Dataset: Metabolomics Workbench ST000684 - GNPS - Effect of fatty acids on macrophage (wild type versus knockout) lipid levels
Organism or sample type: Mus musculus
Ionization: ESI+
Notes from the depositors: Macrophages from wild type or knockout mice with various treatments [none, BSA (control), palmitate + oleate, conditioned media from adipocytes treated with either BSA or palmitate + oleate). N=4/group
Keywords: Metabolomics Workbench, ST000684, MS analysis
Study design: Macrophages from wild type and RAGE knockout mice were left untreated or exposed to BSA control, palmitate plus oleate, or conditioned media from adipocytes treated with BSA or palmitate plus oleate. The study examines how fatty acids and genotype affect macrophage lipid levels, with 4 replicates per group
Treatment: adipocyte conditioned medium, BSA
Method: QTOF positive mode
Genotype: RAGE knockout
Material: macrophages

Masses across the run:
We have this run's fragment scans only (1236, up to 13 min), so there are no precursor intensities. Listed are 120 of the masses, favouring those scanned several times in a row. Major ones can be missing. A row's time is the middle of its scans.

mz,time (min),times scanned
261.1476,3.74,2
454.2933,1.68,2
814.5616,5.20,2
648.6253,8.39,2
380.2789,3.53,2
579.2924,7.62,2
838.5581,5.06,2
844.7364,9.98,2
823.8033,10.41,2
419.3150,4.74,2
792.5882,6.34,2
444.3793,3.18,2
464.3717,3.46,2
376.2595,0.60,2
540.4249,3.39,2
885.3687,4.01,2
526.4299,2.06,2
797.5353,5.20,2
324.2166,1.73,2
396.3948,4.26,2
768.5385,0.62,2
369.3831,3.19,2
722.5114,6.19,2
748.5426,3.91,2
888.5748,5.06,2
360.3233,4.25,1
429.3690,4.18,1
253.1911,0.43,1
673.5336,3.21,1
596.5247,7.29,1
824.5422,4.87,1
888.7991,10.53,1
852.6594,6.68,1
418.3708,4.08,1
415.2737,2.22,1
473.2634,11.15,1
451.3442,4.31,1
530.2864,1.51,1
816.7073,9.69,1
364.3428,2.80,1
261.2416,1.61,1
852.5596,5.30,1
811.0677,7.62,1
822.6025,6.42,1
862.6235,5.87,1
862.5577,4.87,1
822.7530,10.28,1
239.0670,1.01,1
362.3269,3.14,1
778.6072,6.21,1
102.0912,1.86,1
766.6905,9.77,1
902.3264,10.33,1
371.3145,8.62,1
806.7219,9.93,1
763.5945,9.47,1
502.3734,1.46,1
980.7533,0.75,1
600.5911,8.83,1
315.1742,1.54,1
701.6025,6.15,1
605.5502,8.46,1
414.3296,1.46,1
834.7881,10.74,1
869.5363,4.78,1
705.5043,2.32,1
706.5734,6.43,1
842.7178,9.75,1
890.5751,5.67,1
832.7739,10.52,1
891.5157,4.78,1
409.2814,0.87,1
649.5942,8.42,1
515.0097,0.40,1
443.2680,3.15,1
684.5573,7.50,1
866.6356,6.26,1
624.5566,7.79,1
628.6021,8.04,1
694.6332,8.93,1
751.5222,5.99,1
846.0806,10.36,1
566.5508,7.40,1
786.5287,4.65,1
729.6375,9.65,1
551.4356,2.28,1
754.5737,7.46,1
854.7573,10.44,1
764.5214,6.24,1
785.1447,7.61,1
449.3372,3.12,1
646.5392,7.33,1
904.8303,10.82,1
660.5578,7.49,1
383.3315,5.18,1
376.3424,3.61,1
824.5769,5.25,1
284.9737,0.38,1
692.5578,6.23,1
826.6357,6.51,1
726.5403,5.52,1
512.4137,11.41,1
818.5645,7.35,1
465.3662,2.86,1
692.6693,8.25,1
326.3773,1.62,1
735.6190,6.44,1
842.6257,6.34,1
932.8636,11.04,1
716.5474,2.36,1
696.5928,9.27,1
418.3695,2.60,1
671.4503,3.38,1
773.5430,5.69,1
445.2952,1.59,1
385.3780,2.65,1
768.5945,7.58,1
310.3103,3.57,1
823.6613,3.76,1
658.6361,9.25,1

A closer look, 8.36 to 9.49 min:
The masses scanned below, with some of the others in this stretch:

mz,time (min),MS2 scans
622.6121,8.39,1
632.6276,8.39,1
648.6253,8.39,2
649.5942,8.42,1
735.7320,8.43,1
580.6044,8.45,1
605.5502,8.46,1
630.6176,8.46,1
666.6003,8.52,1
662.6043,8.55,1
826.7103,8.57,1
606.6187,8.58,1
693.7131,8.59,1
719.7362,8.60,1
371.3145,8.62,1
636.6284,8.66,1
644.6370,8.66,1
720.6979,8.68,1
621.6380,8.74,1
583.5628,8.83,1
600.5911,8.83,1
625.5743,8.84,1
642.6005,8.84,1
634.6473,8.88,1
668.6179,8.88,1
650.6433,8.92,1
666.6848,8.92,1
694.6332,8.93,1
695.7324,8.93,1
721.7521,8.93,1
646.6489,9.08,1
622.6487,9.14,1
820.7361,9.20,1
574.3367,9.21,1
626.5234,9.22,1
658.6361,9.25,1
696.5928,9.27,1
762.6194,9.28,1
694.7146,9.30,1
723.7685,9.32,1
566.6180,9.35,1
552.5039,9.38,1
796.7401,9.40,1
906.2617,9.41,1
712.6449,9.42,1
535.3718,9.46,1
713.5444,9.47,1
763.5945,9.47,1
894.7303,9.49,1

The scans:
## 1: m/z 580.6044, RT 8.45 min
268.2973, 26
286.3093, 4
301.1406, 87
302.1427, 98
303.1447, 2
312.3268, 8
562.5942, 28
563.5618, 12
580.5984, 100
Best ion formula, uncertain: C38H78NO2+. A better scan would help confirm this.

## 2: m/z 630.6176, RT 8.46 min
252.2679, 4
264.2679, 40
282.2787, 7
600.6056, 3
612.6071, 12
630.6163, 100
Ion formula C42H80NO2+; adduct and structure open. (p = 1.00). Likely class: Sphingolipids.
Peak formulas, by exact mass:
  612.6071 = C42H78NO+ (loss of H2O)
  600.6056 = C41H78NO+ (loss of CH2O)
  282.2787 = C18H36NO+
  264.2679 = C18H34N+
  252.2679 = C17H34N+

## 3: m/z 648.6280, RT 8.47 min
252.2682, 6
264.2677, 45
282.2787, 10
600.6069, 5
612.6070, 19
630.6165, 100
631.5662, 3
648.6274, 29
Level 3: Cer 18:1;O2/24:1 | C42H81NO3 | [M+H]+.
Peak formulas, by exact mass:
  648.6274 = C42H82NO3+ (precursor)
  630.6165 = C42H80NO2+ (loss of H2O)
  612.6070 = C42H78NO+ (loss of 2 H2O)
  600.6069 = C41H78NO+ (loss of CH4O2)
  282.2787 = C18H36NO+
  264.2677 = C18H34N+
  252.2682 = C17H34N+

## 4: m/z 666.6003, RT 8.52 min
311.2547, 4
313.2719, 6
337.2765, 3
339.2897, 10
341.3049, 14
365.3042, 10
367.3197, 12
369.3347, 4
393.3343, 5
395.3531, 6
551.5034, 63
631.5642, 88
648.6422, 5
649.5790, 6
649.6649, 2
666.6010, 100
Ion C41H80NO5+, likely [M+NH4]+ of C41H76O5; structure open. (p = 0.99). Likely class: Glycerolipids.
Peak formulas, by exact mass:
  666.6010 = C41H80NO5+ (precursor)
  649.5790 = C41H77O5+ (loss of NH3)
  631.5642 = C41H75O4+ (loss of H2O + NH3)
  551.5034 = C35H67O4+ (loss of C6H13NO)
  395.3531 = C25H47O3+
  393.3343 = C25H45O3+
  369.3347 = C23H45O3+
  367.3197 = C23H43O3+
  365.3042 = C23H41O3+
  341.3049 = C21H41O3+
  339.2897 = C21H39O3+
  313.2719 = C19H37O3+

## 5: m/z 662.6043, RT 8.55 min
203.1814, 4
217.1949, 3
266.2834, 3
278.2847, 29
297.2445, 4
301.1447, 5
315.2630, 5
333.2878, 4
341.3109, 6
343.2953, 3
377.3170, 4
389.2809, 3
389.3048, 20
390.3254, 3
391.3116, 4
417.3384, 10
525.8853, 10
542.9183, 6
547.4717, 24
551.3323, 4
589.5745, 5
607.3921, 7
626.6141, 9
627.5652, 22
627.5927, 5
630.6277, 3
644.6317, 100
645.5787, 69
Neutral losses: NH3 to 645.5787, H2O + NH3 to 627.5652.

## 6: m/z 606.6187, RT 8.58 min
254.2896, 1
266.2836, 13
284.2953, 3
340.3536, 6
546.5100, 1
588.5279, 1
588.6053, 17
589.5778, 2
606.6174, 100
Ion formula C40H80NO2+; adduct and structure open. (p = 1.00). Likely class: Sphingolipids.
Chance of each structure for C40H79NO2 [M+H]+:
  N-[(E,2S,3R)-3-hydroxyoctadec-4-en-2-yl]docosanamide, CCCCCCCCCCCCCC=CC(O)C(C)NC(=O)CCCCCCCCCCCCCCCCCCCCC (0.43)
  CCCCCCCCCCCCCC=CC(O)CCNC(=O)CCCCCCCCCCCCCCCCCCCCC (in silico) (0.03)
  CCCCCCCCCCCCCC=CCC(CO)NC(=O)CCCCCCCCCCCCCCCCCCCCC (in silico) (0.03)
  none of these (0.51)
Peak formulas, by exact mass:
  606.6174 = C40H80NO2+ (precursor)
  588.6053 = C40H78NO+ (loss of H2O)
  284.2953 = C18H38NO+
  266.2836 = C18H36N+

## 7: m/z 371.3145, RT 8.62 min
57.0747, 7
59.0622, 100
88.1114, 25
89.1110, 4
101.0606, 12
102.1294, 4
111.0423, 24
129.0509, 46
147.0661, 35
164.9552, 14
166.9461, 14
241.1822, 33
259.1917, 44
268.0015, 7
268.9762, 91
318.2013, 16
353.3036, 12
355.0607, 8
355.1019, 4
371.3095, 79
Neutral losses: H2O to 353.3036. Fragments with one fitting formula: 88.1114 C5H14N+.

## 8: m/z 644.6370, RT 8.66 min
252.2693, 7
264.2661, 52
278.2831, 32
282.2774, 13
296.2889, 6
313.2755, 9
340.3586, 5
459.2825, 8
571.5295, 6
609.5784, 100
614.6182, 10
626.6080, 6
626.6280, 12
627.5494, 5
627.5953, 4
Fragments are those of a ceramide. Mass fits Cer 43:2;O2, C43H83NO3, as [M+H-H2O]+. Sum composition; the individual chains are not resolved.
Peak formulas, by exact mass:
  614.6182 = C42H80NO+ (loss of CH2O)
  340.3586 = C22H46NO+
  282.2774 = C18H36NO+
  278.2831 = C19H36N+
  252.2693 = C17H34N+

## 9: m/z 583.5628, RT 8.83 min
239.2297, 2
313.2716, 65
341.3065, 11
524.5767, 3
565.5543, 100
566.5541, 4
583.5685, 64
Ion formula C37H75O4+; adduct and structure open. (p = 1.00). Likely class: Glycerolipids.
Peak formulas, by exact mass:
  583.5685 = C37H75O4+ (precursor)
  565.5543 = C37H73O3+ (loss of H2O)
  313.2716 = C19H37O3+

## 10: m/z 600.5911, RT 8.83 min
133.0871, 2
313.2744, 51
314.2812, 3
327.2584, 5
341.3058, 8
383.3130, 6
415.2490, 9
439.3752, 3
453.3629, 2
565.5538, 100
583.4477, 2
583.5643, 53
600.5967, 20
Ion C37H78NO4+, likely [M+NH4]+ of C37H74O4; structure open. (p = 0.98). Likely class: Glycerolipids.
Peak formulas, by exact mass:
  600.5967 = C37H78NO4+ (precursor)
  583.5643 = C37H75O4+ (loss of NH3)
  565.5538 = C37H73O3+ (loss of H2O + NH3)
  313.2744 = C19H37O3+

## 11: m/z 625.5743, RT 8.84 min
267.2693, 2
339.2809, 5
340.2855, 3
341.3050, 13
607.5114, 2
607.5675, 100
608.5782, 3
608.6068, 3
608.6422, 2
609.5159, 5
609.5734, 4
Best ion formula, uncertain: C39H77O5+.
Peak formulas, by exact mass:
  607.5675 = C39H75O4+ (loss of H2O)
  341.3050 = C21H41O3+

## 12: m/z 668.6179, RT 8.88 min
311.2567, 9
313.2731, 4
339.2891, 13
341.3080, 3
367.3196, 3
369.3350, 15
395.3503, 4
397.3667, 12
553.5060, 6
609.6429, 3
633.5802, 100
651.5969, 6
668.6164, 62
Ion C41H82NO5+, likely [M+NH4]+ of C41H78O5; structure open. (p = 0.97). Likely class: Glycerolipids.
Peak formulas, by exact mass:
  668.6164 = C41H82NO5+ (precursor)
  633.5802 = C41H77O4+ (loss of H2O + NH3)
  397.3667 = C25H49O3+
  395.3503 = C25H47O3+
  369.3350 = C23H45O3+
  339.2891 = C21H39O3+
  313.2731 = C19H37O3+
  311.2567 = C19H35O3+

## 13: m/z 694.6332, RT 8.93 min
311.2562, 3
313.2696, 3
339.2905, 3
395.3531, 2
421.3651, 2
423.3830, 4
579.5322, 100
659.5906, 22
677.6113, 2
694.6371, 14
Ion C43H84NO5+, likely [M+NH4]+ of C43H80O5; structure open. (p = 0.96). Likely class: Glycerolipids.
Peak formulas, by exact mass:
  694.6371 = C43H84NO5+ (precursor)
  579.5322 = C37H71O4+ (loss of C6H13NO)

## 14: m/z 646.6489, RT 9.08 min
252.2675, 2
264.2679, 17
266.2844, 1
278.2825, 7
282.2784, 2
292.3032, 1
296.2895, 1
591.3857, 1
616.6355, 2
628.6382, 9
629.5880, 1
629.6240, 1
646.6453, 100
Ion formula C43H84NO2+; adduct and structure open. (p = 0.99). Likely class: Sphingolipids.
Peak formulas, by exact mass:
  646.6453 = C43H84NO2+ (precursor)
  628.6382 = C43H82NO+ (loss of H2O)
  616.6355 = C42H82NO+ (loss of CH2O)
  282.2784 = C18H36NO+
  278.2825 = C19H36N+
  266.2844 = C18H36N+
  264.2679 = C18H34N+
  252.2675 = C17H34N+

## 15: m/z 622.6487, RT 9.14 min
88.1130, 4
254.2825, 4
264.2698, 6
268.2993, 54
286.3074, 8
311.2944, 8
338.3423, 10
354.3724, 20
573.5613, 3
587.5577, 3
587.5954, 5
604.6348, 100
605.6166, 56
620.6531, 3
Ion C41H84NO2+, likely [M+H]+ of C41H83NO2; structure open. (p = 0.93). Likely class: Fatty Acyls.
Chance of each structure for C41H83NO2 [M+H]+:
  CCCCCCCCCCCCCCCCCCCCCCC(=O)NC(C)C(O)CCCCCCCCCCCCCCC (in silico) (0.19)
  none of these (0.81)
Peak formulas, by exact mass:
  604.6348 = C41H82NO+ (loss of H2O)
  354.3724 = C23H48NO+
  338.3423 = C22H44NO+
  311.2944 = C20H39O2+
  268.2993 = C18H38N+

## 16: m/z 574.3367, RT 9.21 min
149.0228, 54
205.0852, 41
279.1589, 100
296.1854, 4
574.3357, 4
[2M+NH4]+ of C16H22O4; probably Dibutyl phthalate, CCCCOC(=O)c1ccccc1C(=O)OCCCC or a near isomer. (p = 0.84). Likely class: Benzene and substituted derivatives. This ion alone may not settle the call.
Peak formulas, by exact mass:
  574.3357 = C32H48NO8+ (precursor)
  279.1589 = C16H23O4+
  205.0852 = C12H13O3+
  149.0228 = C8H5O3+

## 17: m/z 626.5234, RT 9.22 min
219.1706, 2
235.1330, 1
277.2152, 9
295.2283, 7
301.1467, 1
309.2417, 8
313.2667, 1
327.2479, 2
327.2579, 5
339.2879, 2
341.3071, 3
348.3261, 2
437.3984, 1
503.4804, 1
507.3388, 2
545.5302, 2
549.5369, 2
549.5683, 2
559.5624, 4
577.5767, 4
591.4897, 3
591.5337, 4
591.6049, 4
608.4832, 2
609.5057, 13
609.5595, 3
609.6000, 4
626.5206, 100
No annotation.

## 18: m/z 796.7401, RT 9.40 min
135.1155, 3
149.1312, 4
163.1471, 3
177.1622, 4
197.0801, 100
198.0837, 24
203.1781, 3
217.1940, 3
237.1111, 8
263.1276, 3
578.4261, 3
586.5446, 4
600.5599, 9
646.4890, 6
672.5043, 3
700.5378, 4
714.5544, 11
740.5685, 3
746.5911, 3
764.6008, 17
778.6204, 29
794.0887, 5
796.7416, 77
Best ion formula, uncertain: C49H98NO6+.
Peak formulas, by exact mass:
  796.7416 = C49H98NO6+ (precursor)
  237.1111 = C13H17O4+
  197.0801 = C10H13O4+
  149.1312 = C11H17+

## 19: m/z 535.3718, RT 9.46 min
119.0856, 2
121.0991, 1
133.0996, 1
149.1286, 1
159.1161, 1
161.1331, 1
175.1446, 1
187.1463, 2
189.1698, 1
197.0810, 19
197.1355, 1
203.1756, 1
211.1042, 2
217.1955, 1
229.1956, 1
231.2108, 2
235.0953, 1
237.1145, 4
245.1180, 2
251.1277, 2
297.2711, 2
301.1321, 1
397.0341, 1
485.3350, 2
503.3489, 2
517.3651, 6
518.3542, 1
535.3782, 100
Formula candidates: C30H51N2O6+, score 0.63. If right, neutral C30H50N2O6, [M+H]+. Under C30H51N2O6+: assigned ions: 517.3651 C30H49N2O5+, 503.3489 C29H47N2O5+, 485.3350 C29H45N2O4+, 251.1277 C14H19O4+, 245.1180 C15H17O3+, 235.0953 C13H15O4+, 231.2108 C17H27+, 229.1956 C17H25+, 217.1955 C16H25+, 203.1756 C10H23N2O2+, 197.0810 C10H13O4+, 175.1446 C8H19N2O2+, 161.1331 C12H17+, 159.1161 C12H15+, 149.1286 C6H17N2O2+, 119.0856 C9H11+.

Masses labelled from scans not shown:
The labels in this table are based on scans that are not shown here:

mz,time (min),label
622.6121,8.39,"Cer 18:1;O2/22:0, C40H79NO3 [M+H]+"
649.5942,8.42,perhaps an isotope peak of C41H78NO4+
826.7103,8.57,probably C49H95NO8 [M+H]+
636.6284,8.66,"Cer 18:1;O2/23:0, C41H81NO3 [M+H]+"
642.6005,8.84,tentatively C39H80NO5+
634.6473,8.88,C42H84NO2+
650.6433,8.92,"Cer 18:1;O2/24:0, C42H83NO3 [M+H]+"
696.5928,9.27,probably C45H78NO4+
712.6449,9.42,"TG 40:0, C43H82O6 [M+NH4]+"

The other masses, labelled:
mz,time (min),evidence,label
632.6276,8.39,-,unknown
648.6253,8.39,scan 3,"Cer 18:1;O2/24:1, C42H81NO3 [M+H]+"
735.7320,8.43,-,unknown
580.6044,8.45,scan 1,tentatively C38H78NO2+
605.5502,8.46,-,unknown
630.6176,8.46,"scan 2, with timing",probably [M+H-H2O]+ of the molecule that gives 648.6253 (Cer 18:1;O2/24:1)
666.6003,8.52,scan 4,probably C41H76O5 [M+NH4]+
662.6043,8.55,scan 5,unknown
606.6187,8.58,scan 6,C40H80NO2+
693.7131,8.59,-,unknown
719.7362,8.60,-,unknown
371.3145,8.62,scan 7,unknown
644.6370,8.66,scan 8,"Cer 43:2;O2, C43H83NO3 [M+H-H2O]+"
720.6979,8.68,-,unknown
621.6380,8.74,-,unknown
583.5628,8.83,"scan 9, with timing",probably [M+H]+ of the molecule that gives 600.5911 (C37H74O4)
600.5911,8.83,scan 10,probably C37H74O4 [M+NH4]+
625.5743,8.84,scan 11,tentatively C39H77O5+
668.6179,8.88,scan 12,probably C41H78O5 [M+NH4]+
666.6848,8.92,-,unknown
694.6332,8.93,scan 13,probably C43H80O5 [M+NH4]+
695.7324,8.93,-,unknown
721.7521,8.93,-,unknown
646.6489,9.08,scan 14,C43H84NO2+
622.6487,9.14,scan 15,probably C41H83NO2 [M+H]+
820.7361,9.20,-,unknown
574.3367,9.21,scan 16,"likely Dibutyl phthalate or an isomer, C16H22O4 [2M+NH4]+, usually a lab contaminant"
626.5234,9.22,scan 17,unknown
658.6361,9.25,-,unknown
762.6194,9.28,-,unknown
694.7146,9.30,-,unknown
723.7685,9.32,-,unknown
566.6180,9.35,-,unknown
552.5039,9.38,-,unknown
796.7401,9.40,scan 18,tentatively C49H98NO6+
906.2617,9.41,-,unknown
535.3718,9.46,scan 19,unknown
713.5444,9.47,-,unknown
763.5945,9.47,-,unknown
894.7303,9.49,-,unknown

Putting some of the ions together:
- At 8.39 min, 2 masses probably come from one molecule, Cer 18:1;O2/24:1 (C42H81NO3): 648.6253 [M+H]+ and 630.6176 [M+H-H2O]+.
- At 8.83 min, 2 masses probably come from one molecule, C37H74O4: 600.5911 [M+NH4]+ and 583.5628 [M+H]+.